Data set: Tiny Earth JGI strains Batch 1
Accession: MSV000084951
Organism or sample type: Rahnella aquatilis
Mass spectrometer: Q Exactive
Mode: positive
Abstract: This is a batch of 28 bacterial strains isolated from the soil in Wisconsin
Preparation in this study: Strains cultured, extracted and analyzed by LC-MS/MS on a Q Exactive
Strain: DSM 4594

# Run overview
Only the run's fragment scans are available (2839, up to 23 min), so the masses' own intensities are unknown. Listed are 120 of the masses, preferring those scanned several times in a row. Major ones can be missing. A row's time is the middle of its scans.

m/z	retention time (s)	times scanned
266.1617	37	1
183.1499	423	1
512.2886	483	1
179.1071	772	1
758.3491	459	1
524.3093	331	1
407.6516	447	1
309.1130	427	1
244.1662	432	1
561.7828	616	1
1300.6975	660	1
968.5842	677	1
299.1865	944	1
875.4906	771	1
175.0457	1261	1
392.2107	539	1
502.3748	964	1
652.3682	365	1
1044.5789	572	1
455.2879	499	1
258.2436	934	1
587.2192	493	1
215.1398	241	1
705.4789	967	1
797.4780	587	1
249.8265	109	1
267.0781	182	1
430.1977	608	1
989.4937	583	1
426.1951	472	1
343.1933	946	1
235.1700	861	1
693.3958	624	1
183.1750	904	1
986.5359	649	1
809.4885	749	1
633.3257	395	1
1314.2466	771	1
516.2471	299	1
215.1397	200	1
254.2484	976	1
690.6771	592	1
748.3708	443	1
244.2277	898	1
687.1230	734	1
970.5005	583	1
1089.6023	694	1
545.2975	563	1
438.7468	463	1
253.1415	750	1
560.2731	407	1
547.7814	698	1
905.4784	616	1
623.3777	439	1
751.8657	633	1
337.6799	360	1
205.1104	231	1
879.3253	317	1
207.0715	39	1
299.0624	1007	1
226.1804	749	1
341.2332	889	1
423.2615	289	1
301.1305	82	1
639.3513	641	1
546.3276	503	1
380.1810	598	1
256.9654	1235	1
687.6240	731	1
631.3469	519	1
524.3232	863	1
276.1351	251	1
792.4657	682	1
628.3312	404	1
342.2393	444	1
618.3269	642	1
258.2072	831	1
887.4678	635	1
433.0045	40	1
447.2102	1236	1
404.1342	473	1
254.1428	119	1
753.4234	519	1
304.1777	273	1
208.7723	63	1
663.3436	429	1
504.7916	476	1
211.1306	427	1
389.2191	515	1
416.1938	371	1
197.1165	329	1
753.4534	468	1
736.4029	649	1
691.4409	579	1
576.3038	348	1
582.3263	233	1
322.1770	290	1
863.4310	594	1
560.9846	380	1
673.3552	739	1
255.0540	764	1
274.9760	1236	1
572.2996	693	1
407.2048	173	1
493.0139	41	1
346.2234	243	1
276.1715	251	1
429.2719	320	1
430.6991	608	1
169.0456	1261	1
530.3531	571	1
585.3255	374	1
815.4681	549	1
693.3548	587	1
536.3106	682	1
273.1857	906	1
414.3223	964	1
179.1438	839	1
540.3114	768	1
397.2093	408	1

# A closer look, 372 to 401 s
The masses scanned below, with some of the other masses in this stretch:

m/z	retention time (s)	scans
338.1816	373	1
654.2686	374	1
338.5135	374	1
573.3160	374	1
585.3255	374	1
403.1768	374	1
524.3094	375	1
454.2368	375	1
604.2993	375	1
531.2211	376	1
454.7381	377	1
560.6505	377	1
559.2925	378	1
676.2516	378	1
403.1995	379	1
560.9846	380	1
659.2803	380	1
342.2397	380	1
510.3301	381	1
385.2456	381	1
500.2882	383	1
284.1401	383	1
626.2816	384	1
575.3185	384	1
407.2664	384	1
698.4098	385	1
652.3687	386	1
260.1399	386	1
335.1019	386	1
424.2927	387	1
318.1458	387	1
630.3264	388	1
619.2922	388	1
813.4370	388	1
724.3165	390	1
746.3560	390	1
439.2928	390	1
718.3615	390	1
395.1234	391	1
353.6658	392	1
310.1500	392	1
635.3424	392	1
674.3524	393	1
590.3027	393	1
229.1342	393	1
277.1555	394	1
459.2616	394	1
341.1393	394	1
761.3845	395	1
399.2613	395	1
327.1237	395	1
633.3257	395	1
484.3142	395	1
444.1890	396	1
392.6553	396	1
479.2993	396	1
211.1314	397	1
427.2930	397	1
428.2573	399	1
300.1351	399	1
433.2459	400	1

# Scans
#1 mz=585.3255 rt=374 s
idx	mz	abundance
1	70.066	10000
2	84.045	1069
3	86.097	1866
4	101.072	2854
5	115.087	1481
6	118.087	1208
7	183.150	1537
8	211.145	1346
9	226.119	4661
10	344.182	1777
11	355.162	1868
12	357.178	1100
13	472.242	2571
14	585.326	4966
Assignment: Ion C26H45N6O9+, likely [M+H]+ of C26H44N6O9; structure open.
Assigned peaks: 585.326 = C26H45N6O9+ precursor; 472.242 = C20H34N5O8+; 357.178 = C15H25N4O6+; 355.162 = C15H23N4O6+; 344.182 = C15H26N3O6+; 226.119 = C10H16N3O3+; 211.145 = C11H19N2O2+; 183.150 = C10H19N2O+; 118.087 = C5H12NO2+; 115.087 = C5H11N2O+; 101.072 = C4H9N2O+; 86.097 = C5H12N+; 84.045 = C4H6NO+; 70.066 = C4H8N+

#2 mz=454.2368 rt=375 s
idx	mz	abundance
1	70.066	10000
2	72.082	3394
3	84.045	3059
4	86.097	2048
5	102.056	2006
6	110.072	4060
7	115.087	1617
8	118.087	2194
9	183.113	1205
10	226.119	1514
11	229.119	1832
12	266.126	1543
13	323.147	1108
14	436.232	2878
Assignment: Fragments with one fitting formula: 118.087 C5H12NO2+, 115.087 C5H11N2O+, 110.072 C5H8N3+, 102.056 C4H8NO2+, 86.097 C5H12N+, 84.045 C4H6NO+.

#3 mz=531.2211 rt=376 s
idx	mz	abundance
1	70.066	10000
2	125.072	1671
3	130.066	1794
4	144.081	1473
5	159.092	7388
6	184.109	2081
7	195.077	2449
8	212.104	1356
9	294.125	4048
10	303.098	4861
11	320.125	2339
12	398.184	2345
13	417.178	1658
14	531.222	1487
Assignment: Ion C24H31N6O8+, likely [M+H]+ of C24H30N6O8; structure open. Likely class: Polypeptides.
Structure candidates for C24H30N6O8 [M+H]+, most likely first: NC(=O)CC(N)C(=O)N1CCCC1C(=O)NC(Cc1c[nH]c2ccccc12)C(=O)NC(CC(=O)O)C(=O)O (in silico) 22%; not listed 78%
Assigned peaks: 531.222 = C24H31N6O8+ precursor; 417.178 = C20H25N4O6+; 398.184 = C20H24N5O4+; 320.125 = C15H18N3O5+; 303.098 = C15H15N2O5+; 294.125 = C17H16N3O2+; 212.104 = C9H14N3O3+; 195.077 = C9H11N2O3+; 184.109 = C8H14N3O2+; 159.092 = C10H11N2+; 144.081 = C10H10N+; 130.066 = C9H8N+; 125.072 = C6H9N2O+; 70.066 = C4H8N+

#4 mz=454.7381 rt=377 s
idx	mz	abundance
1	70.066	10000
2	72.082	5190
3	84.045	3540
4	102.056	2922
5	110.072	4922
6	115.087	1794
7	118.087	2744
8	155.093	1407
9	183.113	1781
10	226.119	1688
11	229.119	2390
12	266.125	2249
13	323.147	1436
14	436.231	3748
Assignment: Fragments with one fitting formula: 155.093 C6H11N4O+, 118.087 C5H12NO2+, 115.087 C5H11N2O+, 110.072 C5H8N3+, 102.056 C4H8NO2+, 84.045 C4H6NO+.

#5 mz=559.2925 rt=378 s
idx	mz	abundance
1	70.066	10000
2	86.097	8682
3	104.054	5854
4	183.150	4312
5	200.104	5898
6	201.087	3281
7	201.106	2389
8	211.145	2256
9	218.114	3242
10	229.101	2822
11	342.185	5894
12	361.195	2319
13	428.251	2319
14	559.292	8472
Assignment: Ion C24H43N6O7S+, likely [M+H]+ of C24H42N6O7S; structure open. Likely class: Polypeptides.
Structure candidates for C24H42N6O7S [M+H]+, most likely first: CCC(C)C(NC(=O)C1CCCN1C(=O)C(N)CCSC)C(=O)NC(CCC(N)=O)C(=O)NC(C)C(=O)O 29%; CSCCC(N)C(=O)N1CCCC1C(=O)NC(CC(C)C)C(=O)NC(CCC(N)=O)C(=O)NC(C)C(=O)O (in silico) 5%; not listed 66%
Assigned peaks: 559.292 = C24H43N6O7S+ precursor; 428.251 = C19H34N5O6+; 361.195 = C20H29N2O2S+; 342.185 = C16H28N3O3S+; 229.101 = C10H17N2O2S+; 218.114 = C8H16N3O4+; 211.145 = C11H19N2O2+; 201.087 = C8H13N2O4+; 200.104 = C8H14N3O3+; 183.150 = C10H19N2O+; 104.054 = C4H10NS+; 86.097 = C5H12N+; 70.066 = C4H8N+

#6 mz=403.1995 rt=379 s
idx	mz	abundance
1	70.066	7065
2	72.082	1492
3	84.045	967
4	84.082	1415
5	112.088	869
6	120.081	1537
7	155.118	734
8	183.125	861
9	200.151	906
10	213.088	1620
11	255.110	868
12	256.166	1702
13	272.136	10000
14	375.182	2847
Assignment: Fragments with one fitting formula: 155.118 C8H15N2O+, 120.081 C8H10N+, 112.088 C5H10N3+, 84.082 C5H10N+, 84.045 C4H6NO+.

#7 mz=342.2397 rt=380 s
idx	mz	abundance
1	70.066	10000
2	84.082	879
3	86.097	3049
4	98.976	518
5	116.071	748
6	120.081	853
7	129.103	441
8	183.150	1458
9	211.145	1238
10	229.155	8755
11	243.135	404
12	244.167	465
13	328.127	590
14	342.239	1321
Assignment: C17H31N3O4, seen as [M+H]+. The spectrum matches diprotin A, CCC(C)C(N)C(=O)N1CCCC1C(=O)NC(C(=O)O)C(C)CC (MSI level 2). Regioisomers cannot be ruled out by MS2. (Organic acids and derivatives / Carboxylic acids and derivatives).
Assigned peaks: 342.239 = C17H32N3O4+ precursor; 229.155 = C11H21N2O3+; 211.145 = C11H19N2O2+; 183.150 = C10H19N2O+; 129.103 = C6H13N2O+; 116.071 = C5H10NO2+; 86.097 = C5H12N+; 84.082 = C5H10N+; 70.066 = C4H8N+

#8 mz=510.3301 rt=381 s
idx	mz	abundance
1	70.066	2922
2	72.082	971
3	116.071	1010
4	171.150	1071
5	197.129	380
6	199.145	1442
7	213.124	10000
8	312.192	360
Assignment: Tentatively CC(C)C(N)C(=O)NC(C(=O)NC(C(=O)N1CCCC1C(=O)N1CCCC1C(=O)O)C(C)C)C(C)C or a related isomer (C25H43N5O6, [M+H]+). Likely class: Polypeptides.
Assigned peaks: 213.124 = C10H17N2O3+; 199.145 = C10H19N2O2+; 171.150 = C9H19N2O+; 116.071 = C5H10NO2+; 72.082 = C4H10N+; 70.066 = C4H8N+

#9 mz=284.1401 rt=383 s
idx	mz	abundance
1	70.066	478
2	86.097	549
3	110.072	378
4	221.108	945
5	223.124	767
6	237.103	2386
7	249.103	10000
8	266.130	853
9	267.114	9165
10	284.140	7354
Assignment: Ion C16H18N3O2+, likely [M+H]+ of C16H17N3O2; structure open.
Assigned peaks: 284.140 = C16H18N3O2+ precursor; 267.114 = C16H15N2O2+ (NH3 lost); 266.130 = C16H16N3O+ (H2O lost); 249.103 = C16H13N2O+ (H2O + NH3 lost); 237.103 = C15H13N2O+ (CH5NO lost); 223.124 = C15H15N2+ (CH3NO2 lost); 221.108 = C15H13N2+ (CH5NO2 lost); 86.097 = C5H12N+; 70.066 = C4H8N+

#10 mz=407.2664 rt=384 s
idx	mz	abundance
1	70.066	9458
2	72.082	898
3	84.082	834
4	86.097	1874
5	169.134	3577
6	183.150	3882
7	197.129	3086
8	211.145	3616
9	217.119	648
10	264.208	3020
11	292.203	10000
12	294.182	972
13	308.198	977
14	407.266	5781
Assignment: The ion is C21H35N4O4+.
Assigned peaks: 407.266 = C21H35N4O4+ precursor; 308.198 = C16H26N3O3+ (C5H9NO lost); 294.182 = C15H24N3O3+; 292.203 = C16H26N3O2+; 264.208 = C15H26N3O+; 217.119 = C9H17N2O4+; 211.145 = C11H19N2O2+; 197.129 = C10H17N2O2+; 183.150 = C10H19N2O+; 169.134 = C9H17N2O+; 86.097 = C5H12N+; 84.082 = C5H10N+; 72.082 = C4H10N+; 70.066 = C4H8N+

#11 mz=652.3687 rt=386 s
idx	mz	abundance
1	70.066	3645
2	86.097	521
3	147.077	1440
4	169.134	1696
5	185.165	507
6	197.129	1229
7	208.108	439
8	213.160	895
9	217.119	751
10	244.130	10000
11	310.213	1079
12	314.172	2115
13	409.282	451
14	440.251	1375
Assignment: Ion C30H50N7O9+, likely [M+H]+ of C30H49N7O9; structure open.
Assigned peaks: 440.251 = C20H34N5O6+; 314.172 = C14H24N3O5+; 310.213 = C16H28N3O3+; 244.130 = C10H18N3O4+; 217.119 = C9H17N2O4+; 213.160 = C11H21N2O2+; 208.108 = C10H14N3O2+; 197.129 = C10H17N2O2+; 185.165 = C10H21N2O+; 169.134 = C9H17N2O+; 147.077 = C5H11N2O3+; 86.097 = C5H12N+; 70.066 = C4H8N+

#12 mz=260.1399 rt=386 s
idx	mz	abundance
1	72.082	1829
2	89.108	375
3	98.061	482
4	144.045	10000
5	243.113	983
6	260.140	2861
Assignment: Ion C14H18N3O2+, likely [M+H]+ of C14H17N3O2; structure open.
Assigned peaks: 260.140 = C14H18N3O2+ precursor; 243.113 = C14H15N2O2+ (NH3 lost); 144.045 = C9H6NO+; 98.061 = C5H8NO+; 72.082 = C4H10N+

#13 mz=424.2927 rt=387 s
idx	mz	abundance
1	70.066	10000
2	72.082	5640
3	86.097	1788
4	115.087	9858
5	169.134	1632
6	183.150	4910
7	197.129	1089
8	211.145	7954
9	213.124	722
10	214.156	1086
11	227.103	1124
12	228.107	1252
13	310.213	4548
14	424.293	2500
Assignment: Ion C21H38N5O4+, likely [M+H]+ of C21H37N5O4; structure open. Likely class: Polypeptides.
Assigned peaks: 424.293 = C21H38N5O4+ precursor; 310.213 = C16H28N3O3+; 227.103 = C10H15N2O4+; 214.156 = C10H20N3O2+; 213.124 = C10H17N2O3+; 211.145 = C11H19N2O2+; 197.129 = C10H17N2O2+; 183.150 = C10H19N2O+; 169.134 = C9H17N2O+; 115.087 = C5H11N2O+; 86.097 = C5H12N+; 72.082 = C4H10N+; 70.066 = C4H8N+

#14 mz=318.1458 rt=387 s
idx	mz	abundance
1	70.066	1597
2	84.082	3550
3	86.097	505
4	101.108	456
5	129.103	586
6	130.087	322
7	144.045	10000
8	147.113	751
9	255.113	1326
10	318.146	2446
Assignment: Ion C16H20N3O4+, likely [M+H]+ of C16H19N3O4; structure open.
Structure candidates for C16H19N3O4 [M+H]+, most likely first: NC(CCCCNC(=O)C(=O)c1c[nH]c2ccccc12)C(=O)O (in silico) 13%; not listed 87%
Assigned peaks: 318.146 = C16H20N3O4+ precursor; 255.113 = C15H15N2O2+ (CH5NO2 lost); 147.113 = C6H15N2O2+; 144.045 = C9H6NO+; 129.103 = C6H13N2O+; 101.108 = C5H13N2+; 86.097 = C5H12N+; 84.082 = C5H10N+; 70.066 = C4H8N+

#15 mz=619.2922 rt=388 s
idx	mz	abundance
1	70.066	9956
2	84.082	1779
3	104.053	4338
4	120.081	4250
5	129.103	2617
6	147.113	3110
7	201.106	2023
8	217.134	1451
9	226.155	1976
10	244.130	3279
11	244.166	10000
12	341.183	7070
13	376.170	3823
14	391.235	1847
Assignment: Ion C29H43N6O7S+, likely [M+H]+ of C29H42N6O7S; structure open. Likely class: Polypeptides.
Structure candidates for C29H42N6O7S [M+H]+, most likely first: CSCCC(N)C(=O)NC(Cc1ccccc1)C(=O)N1CCCC1C(=O)N1CCCC1C(=O)NC(CCC(N)=O)C(=O)O (in silico) 21%; not listed 79%
Assigned peaks: 391.235 = C20H31N4O4+; 376.170 = C19H26N3O3S+; 341.183 = C15H25N4O5+; 244.166 = C11H22N3O3+; 244.130 = C10H18N3O4+; 226.155 = C11H20N3O2+; 217.134 = C13H17N2O+; 201.106 = C9H17N2OS+; 147.113 = C6H15N2O2+; 129.103 = C6H13N2O+; 120.081 = C8H10N+; 104.053 = C4H10NS+; 84.082 = C5H10N+; 70.066 = C4H8N+

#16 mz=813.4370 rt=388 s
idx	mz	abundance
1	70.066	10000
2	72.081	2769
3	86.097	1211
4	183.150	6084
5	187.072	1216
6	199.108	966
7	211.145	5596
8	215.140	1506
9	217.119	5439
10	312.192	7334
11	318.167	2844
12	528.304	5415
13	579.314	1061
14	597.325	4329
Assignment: Ion C36H61N8O13+, likely [M+H]+ of C36H60N8O13; structure open. Likely class: Polypeptides.
Assigned peaks: 597.325 = C26H49N2O13+; 579.314 = C26H47N2O12+; 318.167 = C13H24N3O6+; 312.192 = C15H26N3O4+; 217.119 = C9H17N2O4+; 215.140 = C10H19N2O3+; 211.145 = C11H19N2O2+; 199.108 = C9H15N2O3+; 187.072 = C7H11N2O4+; 183.150 = C10H19N2O+; 86.097 = C5H12N+; 72.081 = C4H10N+; 70.066 = C4H8N+

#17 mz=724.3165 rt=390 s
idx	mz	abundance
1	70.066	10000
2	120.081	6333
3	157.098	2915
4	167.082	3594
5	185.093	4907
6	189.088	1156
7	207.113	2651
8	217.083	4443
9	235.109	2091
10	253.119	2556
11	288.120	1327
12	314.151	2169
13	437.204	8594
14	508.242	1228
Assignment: Ion C31H46N7O13+, likely [M+H]+ of C31H45N7O13; structure open. Likely class: Polypeptides.
Structure candidates for C31H45N7O13 [M+H]+, most likely first: CC(NC(=O)C(CC(=O)O)NC(=O)C(N)C(C)O)C(=O)N1CCCC1C(=O)NC(CO)C(=O)NC(Cc1ccccc1)C(=O)NC(CO)C(=O)O (in silico) 20%; not listed 80%
Assigned peaks: 314.151 = C17H20N3O3+; 288.120 = C11H18N3O6+; 253.119 = C12H17N2O4+; 235.109 = C12H15N2O3+; 217.083 = C8H13N2O5+; 207.113 = C11H15N2O2+; 189.088 = C7H13N2O4+; 185.093 = C8H13N2O3+; 167.082 = C8H11N2O2+; 157.098 = C7H13N2O2+; 120.081 = C8H10N+; 70.066 = C4H8N+

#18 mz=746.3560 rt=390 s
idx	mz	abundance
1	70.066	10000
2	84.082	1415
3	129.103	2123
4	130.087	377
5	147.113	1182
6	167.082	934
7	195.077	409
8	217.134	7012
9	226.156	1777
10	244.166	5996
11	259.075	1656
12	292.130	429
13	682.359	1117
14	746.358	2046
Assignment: Ion C35H52N7O9S+, likely [M+H]+ of C35H51N7O9S; structure open. Likely class: Polypeptides.
Structure candidates for C35H51N7O9S [M+H]+, most likely first: CS(=O)CCC(NC(=O)C1CCC(=O)N1)C(=O)N1CCCC1C(=O)NC(Cc1ccccc1)C(=O)N1CCCC1C(=O)NC(CCCCN)C(=O)O (in silico) 20%; not listed 80%
Assigned peaks: 746.358 = C35H52N7O9S+ precursor; 682.359 = C34H48N7O8+ (CH4OS lost); 292.130 = C14H18N3O4+; 244.166 = C11H22N3O3+; 226.156 = C11H20N3O2+; 217.134 = C13H17N2O+; 195.077 = C9H11N2O3+; 167.082 = C8H11N2O2+; 147.113 = C6H15N2O2+; 129.103 = C6H13N2O+; 84.082 = C5H10N+; 70.066 = C4H8N+

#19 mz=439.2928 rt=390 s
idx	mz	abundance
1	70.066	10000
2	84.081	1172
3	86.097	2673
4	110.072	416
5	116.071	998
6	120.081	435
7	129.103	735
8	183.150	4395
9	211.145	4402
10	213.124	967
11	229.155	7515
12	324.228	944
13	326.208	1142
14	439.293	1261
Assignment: Ion C22H39N4O5+, likely [M+H]+ of C22H38N4O5; structure open. Likely class: Polypeptides.
Structure candidates for C22H38N4O5 [M+H]+, most likely first: CC(C)CC(N)C(=O)N1CCCC1C(=O)N1CCCC1C(=O)NC(CC(C)C)C(=O)O 4%; CCC(C)C(NC(=O)C1CCCN1C(=O)C1CCCN1C(=O)C(N)CC(C)C)C(=O)O (in silico) 4%; CCC(C)C(N)C(=O)N1CCCC1C(=O)N1CCCC1C(=O)NC(C(=O)O)C(C)CC (in silico) 3%; CCC(C)C(N)C(=O)N1CCCC1C(=O)N1CCCC1C(=O)NC(CC(C)C)C(=O)O (in silico) 3%; not listed 86%
Assigned peaks: 439.293 = C22H39N4O5+ precursor; 326.208 = C16H28N3O4+; 324.228 = C17H30N3O3+; 229.155 = C11H21N2O3+; 213.124 = C10H17N2O3+; 211.145 = C11H19N2O2+; 183.150 = C10H19N2O+; 129.103 = C6H13N2O+; 120.081 = C8H10N+; 116.071 = C5H10NO2+; 110.072 = C5H8N3+; 86.097 = C5H12N+; 84.081 = C5H10N+; 70.066 = C4H8N+

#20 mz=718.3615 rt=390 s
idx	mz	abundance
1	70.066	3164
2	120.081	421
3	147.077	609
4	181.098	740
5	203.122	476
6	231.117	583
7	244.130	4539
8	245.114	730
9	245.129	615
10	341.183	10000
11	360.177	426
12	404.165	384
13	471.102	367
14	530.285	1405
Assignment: Tentatively CSCCC(NC(=O)C(N)C(C)C)C(=O)NC(Cc1ccccc1)C(=O)N1CCCC1C(=O)N1CCCC1C(=O)NC(CCC(N)=O)C(=O)O or a related isomer (C34H51N7O8S, [M+H]+). Likely class: Polypeptides.
Structure candidates for C34H51N7O8S [M+H]+, most likely first: CSCCC(NC(=O)C(N)C(C)C)C(=O)NC(Cc1ccccc1)C(=O)N1CCCC1C(=O)N1CCCC1C(=O)NC(CCC(N)=O)C(=O)O 33%; not listed 67%
Assigned peaks: 530.285 = C32H40N3O2S+; 360.177 = C27H22N+; 341.183 = C15H25N4O5+; 245.129 = C14H17N2O2+; 245.114 = C10H17N2O5+; 244.130 = C10H18N3O4+; 203.122 = C9H19N2OS+; 181.098 = C9H13N2O2+; 147.077 = C5H11N2O3+; 120.081 = C8H10N+; 70.066 = C4H8N+

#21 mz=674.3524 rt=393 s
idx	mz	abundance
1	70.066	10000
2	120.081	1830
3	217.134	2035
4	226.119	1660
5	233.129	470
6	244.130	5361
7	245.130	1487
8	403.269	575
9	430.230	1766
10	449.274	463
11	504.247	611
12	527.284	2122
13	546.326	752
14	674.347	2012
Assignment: Tentatively CC(C)C(NC(=O)C(CO)NC(=O)C(CCC(N)=O)NC(=O)C1CCCN1C(=O)C1CCCN1C(=O)C(N)Cc1ccccc1)C(=O)O or a related isomer (C32H47N7O9, [M+H]+). Likely class: Polypeptides.
Structure candidates for C32H47N7O9 [M+H]+, most likely first: CC(C)C(NC(=O)C(CO)NC(=O)C(CCC(N)=O)NC(=O)C1CCCN1C(=O)C1CCCN1C(=O)C(N)Cc1ccccc1)C(=O)O 19%; CC(N)C(=O)NC(C(=O)N1CCCC1C(=O)NC(Cc1ccc(O)cc1)C(=O)N1CCCC1C(=O)NC(CCC(N)=O)C(=O)O)C(C)C 5%; CC(C)C(NC(=O)C1CCCN1C(=O)C(N)Cc1ccccc1)C(=O)NC(CO)C(=O)N1CCCC1C(=O)NC(CCC(N)=O)C(=O)O (in silico) 4%; not listed 72%
Assigned peaks: 674.347 = C32H48N7O9+ precursor; 527.284 = C23H39N6O8+; 504.247 = C24H34N5O7+; 449.274 = C18H37N6O7+; 430.230 = C18H32N5O7+; 245.130 = C14H17N2O2+; 244.130 = C10H18N3O4+; 233.129 = C13H17N2O2+; 226.119 = C10H16N3O3+; 217.134 = C13H17N2O+; 120.081 = C8H10N+; 70.066 = C4H8N+

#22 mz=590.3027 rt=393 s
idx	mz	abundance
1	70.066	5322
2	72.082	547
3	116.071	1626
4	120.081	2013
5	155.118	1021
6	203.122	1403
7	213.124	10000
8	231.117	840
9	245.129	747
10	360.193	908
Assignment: Ion C29H44N5O6S+, likely [M+H]+ of C29H43N5O6S; structure open. Likely class: Polypeptides.
Structure candidates for C29H43N5O6S [M+H]+, most likely first: CSCCC(NC(=O)C(N)C(C)C)C(=O)NC(Cc1ccccc1)C(=O)N1CCCC1C(=O)N1CCCC1C(=O)O (in silico) 15%; not listed 85%
Assigned peaks: 245.129 = C14H17N2O2+; 231.117 = C10H19N2O2S+; 213.124 = C10H17N2O3+; 203.122 = C9H19N2OS+; 155.118 = C8H15N2O+; 120.081 = C8H10N+; 116.071 = C5H10NO2+; 72.082 = C4H10N+; 70.066 = C4H8N+

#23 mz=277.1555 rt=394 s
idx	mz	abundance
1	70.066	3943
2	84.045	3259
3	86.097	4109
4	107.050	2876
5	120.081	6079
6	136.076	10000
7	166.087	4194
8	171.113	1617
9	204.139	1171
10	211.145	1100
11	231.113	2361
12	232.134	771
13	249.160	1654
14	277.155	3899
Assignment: The ion is C15H21N2O3+. Likely class: Carboxylic acids and derivatives.
Structure candidates, most likely first: Cyclo(Tyr-Leu), CC(C)CC1NC(=O)C(Cc2ccc(O)cc2)NC1=O as [M+H]+ 16%; CCC(C)C1NC(=O)C(Cc2ccc(O)cc2)NC1=O as [M+H]+ 16%; H-Leu-Tyr-OH, CC(C)CC(N)C(=O)NC(Cc1ccc(O)cc1)C(=O)O as [M+H-H2O]+ 3%; not listed 65%
Assigned peaks: 277.155 = C15H21N2O3+ precursor; 249.160 = C14H21N2O2+ (CO lost); 232.134 = C14H18NO2+ (CH3NO lost); 231.113 = C13H15N2O2+ (C2H6O lost); 211.145 = C11H19N2O2+ (C4H2O lost); 204.139 = C13H18NO+ (C2H3NO2 lost); 171.113 = C8H15N2O2+; 166.087 = C9H12NO2+; 136.076 = C8H10NO+; 120.081 = C8H10N+; 107.050 = C7H7O+; 86.097 = C5H12N+; 84.045 = C4H6NO+; 70.066 = C4H8N+

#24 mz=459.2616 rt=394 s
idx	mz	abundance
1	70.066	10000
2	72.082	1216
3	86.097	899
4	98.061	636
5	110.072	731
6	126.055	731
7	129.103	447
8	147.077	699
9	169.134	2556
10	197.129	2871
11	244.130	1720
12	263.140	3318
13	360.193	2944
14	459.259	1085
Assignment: Ion C24H35N4O5+, likely [M+H]+ of C24H34N4O5; structure open. Likely class: Polypeptides.
Structure candidates for C24H34N4O5 [M+H]+, most likely first: CC(C)C(N)C(=O)N1CCCC1C(=O)N1CCCC1C(=O)NC(Cc1ccccc1)C(=O)O (in silico) 22%; not listed 78%
Assigned peaks: 459.259 = C24H35N4O5+ precursor; 360.193 = C19H26N3O4+ (C5H9NO lost); 263.140 = C14H19N2O3+; 244.130 = C10H18N3O4+; 197.129 = C10H17N2O2+; 169.134 = C9H17N2O+; 147.077 = C5H11N2O3+; 129.103 = C6H13N2O+; 126.055 = C6H8NO2+; 110.072 = C5H8N3+; 98.061 = C5H8NO+; 86.097 = C5H12N+; 72.082 = C4H10N+; 70.066 = C4H8N+

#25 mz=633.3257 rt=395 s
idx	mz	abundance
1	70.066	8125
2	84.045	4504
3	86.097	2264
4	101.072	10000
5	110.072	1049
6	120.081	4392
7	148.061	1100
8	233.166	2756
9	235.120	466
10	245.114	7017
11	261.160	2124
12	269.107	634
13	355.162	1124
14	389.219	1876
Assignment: Ion C30H45N6O9+, likely [M+H]+ of C30H44N6O9; structure open. Likely class: Polypeptides.
Structure candidates for C30H44N6O9 [M+H]+, most likely first: CC(C)CC(NC(=O)C(N)Cc1ccccc1)C(=O)NC(CCC(N)=O)C(=O)N1CCCC1C(=O)NC(CCC(=O)O)C(=O)O (in silico) 19%; not listed 81%
Assigned peaks: 355.162 = C15H23N4O6+; 261.160 = C15H21N2O2+; 245.114 = C10H17N2O5+; 235.120 = C11H15N4O2+; 233.166 = C14H21N2O+; 148.061 = C5H10NO4+; 120.081 = C8H10N+; 110.072 = C5H8N3+; 101.072 = C4H9N2O+; 86.097 = C5H12N+; 84.045 = C4H6NO+; 70.066 = C4H8N+

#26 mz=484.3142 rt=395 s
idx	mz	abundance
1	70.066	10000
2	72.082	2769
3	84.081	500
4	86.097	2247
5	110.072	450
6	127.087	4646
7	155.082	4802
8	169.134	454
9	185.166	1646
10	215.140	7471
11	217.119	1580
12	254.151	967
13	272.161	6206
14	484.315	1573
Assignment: Ion C23H42N5O6+, likely [M+H]+ of C23H41N5O6; structure open. Likely class: Polypeptides.
Structure candidates for C23H41N5O6 [M+H]+, most likely first: CC(C)CC(NC(=O)C(N)C(C)C)C(=O)NCC(=O)N1CCCC1C(=O)NC(C(=O)O)C(C)C 47%; CCC(C)C(NC(=O)C(N)C(C)C)C(=O)NCC(=O)N1CCCC1C(=O)NC(C(=O)O)C(C)C (in silico) 4%; CCC(C)C(N)C(=O)NC(C(=O)NCC(=O)N1CCCC1C(=O)NC(C(=O)O)C(C)C)C(C)C (in silico) 4%; not listed 45%
Assigned peaks: 484.315 = C23H42N5O6+ precursor; 272.161 = C12H22N3O4+; 254.151 = C12H20N3O3+; 217.119 = C9H17N2O4+; 215.140 = C10H19N2O3+; 185.166 = C10H21N2O+; 169.134 = C9H17N2O+; 155.082 = C7H11N2O2+; 127.087 = C6H11N2O+; 110.072 = C5H8N3+; 86.097 = C5H12N+; 84.081 = C5H10N+; 72.082 = C4H10N+; 70.066 = C4H8N+

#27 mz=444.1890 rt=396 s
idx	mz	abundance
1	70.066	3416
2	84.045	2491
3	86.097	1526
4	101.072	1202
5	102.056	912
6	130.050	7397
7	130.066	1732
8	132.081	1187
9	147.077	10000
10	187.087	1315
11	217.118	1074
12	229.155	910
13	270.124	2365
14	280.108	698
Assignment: Ion C21H26N5O6+, likely [M+H]+ of C21H25N5O6; structure open. Likely class: Carboxylic acids and derivatives.
Structure candidates for C21H25N5O6 [M+H]+, most likely first: NC(=O)CCC(NC(=O)C(Cc1c[nH]c2ccccc12)NC(=O)C1CCC(=O)N1)C(=O)O (in silico) 19%; not listed 81%
Assigned peaks: 280.108 = C16H14N3O2+; 270.124 = C15H16N3O2+; 229.155 = C11H21N2O3+; 217.118 = C9H17N2O4+; 187.087 = C11H11N2O+; 147.077 = C5H11N2O3+; 132.081 = C9H10N+; 130.066 = C9H8N+; 130.050 = C5H8NO3+; 102.056 = C4H8NO2+; 101.072 = C4H9N2O+; 86.097 = C5H12N+; 84.045 = C4H6NO+; 70.066 = C4H8N+

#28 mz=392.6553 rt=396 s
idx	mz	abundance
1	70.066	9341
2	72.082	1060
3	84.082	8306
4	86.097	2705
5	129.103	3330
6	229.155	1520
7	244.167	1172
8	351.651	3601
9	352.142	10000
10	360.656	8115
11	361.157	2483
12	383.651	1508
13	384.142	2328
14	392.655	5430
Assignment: Fragments with one fitting formula: 129.103 C6H13N2O+, 84.082 C5H10N+.

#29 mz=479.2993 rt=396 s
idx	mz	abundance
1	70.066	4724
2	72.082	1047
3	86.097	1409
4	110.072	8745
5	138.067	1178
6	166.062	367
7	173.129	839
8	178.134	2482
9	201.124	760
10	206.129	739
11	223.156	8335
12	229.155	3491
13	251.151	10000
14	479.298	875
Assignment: The ion is C23H39N6O5+. Likely class: Polypeptides.
Assigned peaks: 479.298 = C23H39N6O5+ precursor; 251.151 = C12H19N4O2+; 229.155 = C11H21N2O3+; 206.129 = C11H16N3O+; 201.124 = C9H17N2O3+; 178.134 = C10H16N3+; 173.129 = C8H17N2O2+; 138.067 = C6H8N3O+; 110.072 = C5H8N3+; 86.097 = C5H12N+; 72.082 = C4H10N+; 70.066 = C4H8N+

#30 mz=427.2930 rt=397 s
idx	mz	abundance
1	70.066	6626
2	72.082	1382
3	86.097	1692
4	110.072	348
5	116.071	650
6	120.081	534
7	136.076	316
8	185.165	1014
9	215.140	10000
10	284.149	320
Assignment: Ion C21H39N4O5+, likely [M+H]+ of C21H38N4O5; structure open. Likely class: Polypeptides.
Structure candidates for C21H38N4O5 [M+H]+, most likely first: CC(C)CC(NC(=O)C(N)C(C)C)C(=O)N1CCCC1C(=O)NC(C(=O)O)C(C)C 15%; CCC(C)C(NC(=O)C(N)C(C)C)C(=O)N1CCCC1C(=O)NC(C(=O)O)C(C)C (in silico) 7%; not listed 78%
Assigned peaks: 215.140 = C10H19N2O3+; 185.165 = C10H21N2O+; 120.081 = C8H10N+; 116.071 = C5H10NO2+; 86.097 = C5H12N+; 72.082 = C4H10N+; 70.066 = C4H8N+

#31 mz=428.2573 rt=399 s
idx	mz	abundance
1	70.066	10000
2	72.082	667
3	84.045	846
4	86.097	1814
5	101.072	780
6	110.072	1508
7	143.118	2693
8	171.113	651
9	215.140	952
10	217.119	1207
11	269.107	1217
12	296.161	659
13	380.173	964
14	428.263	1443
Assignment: Fragments with one fitting formula: 171.113 C8H15N2O2+, 143.118 C7H15N2O+, 110.072 C5H8N3+, 101.072 C4H9N2O+, 86.097 C5H12N+, 84.045 C4H6NO+.

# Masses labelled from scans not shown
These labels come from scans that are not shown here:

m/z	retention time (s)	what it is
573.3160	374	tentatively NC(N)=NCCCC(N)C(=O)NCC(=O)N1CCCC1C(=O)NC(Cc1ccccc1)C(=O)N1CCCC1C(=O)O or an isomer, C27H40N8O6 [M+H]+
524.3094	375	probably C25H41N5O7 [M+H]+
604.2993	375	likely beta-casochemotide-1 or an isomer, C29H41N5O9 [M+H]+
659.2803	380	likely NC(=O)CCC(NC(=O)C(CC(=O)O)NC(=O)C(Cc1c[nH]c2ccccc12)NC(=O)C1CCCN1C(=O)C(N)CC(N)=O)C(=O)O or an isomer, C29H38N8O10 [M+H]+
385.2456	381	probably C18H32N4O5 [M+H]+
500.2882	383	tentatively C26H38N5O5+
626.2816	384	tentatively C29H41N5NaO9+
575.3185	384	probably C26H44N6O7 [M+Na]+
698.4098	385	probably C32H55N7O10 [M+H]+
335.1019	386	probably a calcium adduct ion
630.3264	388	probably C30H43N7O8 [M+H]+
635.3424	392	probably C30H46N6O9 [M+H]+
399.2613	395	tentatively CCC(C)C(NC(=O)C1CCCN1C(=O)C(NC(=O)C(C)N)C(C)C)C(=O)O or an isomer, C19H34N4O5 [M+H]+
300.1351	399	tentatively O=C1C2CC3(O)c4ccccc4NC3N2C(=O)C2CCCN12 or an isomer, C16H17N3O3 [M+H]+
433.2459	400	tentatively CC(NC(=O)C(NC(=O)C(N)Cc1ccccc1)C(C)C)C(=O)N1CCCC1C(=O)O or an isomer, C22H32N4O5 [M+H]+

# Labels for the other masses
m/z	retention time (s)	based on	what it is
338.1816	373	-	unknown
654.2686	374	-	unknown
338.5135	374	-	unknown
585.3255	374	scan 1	probably C26H44N6O9 [M+H]+
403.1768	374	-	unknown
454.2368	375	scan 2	unknown
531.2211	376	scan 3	probably C24H30N6O8 [M+H]+
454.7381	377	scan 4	unknown
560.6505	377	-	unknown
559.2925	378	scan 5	probably C24H42N6O7S [M+H]+
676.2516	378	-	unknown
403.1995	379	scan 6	unknown
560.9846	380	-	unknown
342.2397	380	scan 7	putatively diprotin A or an isomer, C17H31N3O4 [M+H]+
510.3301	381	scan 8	tentatively CC(C)C(N)C(=O)NC(C(=O)NC(C(=O)N1CCCC1C(=O)N1CCCC1C(=O)O)C(C)C)C(C)C or an isomer, C25H43N5O6 [M+H]+
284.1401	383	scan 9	probably C16H17N3O2 [M+H]+
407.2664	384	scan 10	C21H35N4O4+
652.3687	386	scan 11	probably C30H49N7O9 [M+H]+
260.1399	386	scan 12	probably C14H17N3O2 [M+H]+
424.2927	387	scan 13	probably C21H37N5O4 [M+H]+
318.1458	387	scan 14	probably C16H19N3O4 [M+H]+
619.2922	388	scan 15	probably C29H42N6O7S [M+H]+
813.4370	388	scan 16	probably C36H60N8O13 [M+H]+
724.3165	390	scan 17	probably C31H45N7O13 [M+H]+
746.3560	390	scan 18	probably C35H51N7O9S [M+H]+
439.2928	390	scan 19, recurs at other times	probably C22H38N4O5 [M+H]+ (perhaps background, or a peak's tail)
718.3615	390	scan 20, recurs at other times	tentatively CSCCC(NC(=O)C(N)C(C)C)C(=O)NC(Cc1ccccc1)C(=O)N1CCCC1C(=O)N1CCCC1C(=O)NC(CCC(N)=O)C(=O)O or an isomer, C34H51N7O8S [M+H]+ (perhaps background, or a peak's tail)
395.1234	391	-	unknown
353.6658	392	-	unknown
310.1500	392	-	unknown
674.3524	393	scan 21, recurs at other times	tentatively CC(C)C(NC(=O)C(CO)NC(=O)C(CCC(N)=O)NC(=O)C1CCCN1C(=O)C1CCCN1C(=O)C(N)Cc1ccccc1)C(=O)O or an isomer, C32H47N7O9 [M+H]+ (perhaps background, or a peak's tail)
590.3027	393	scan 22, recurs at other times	probably C29H43N5O6S [M+H]+ (perhaps background, or a peak's tail)
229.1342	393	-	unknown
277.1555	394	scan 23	C15H21N2O3+
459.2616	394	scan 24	probably C24H34N4O5 [M+H]+
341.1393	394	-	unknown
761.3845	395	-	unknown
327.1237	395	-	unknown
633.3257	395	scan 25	probably C30H44N6O9 [M+H]+
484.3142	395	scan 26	probably C23H41N5O6 [M+H]+
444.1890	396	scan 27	probably C21H25N5O6 [M+H]+
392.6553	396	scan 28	unknown
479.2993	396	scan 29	C23H39N6O5+
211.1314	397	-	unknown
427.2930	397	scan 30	probably C21H38N4O5 [M+H]+
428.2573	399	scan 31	unknown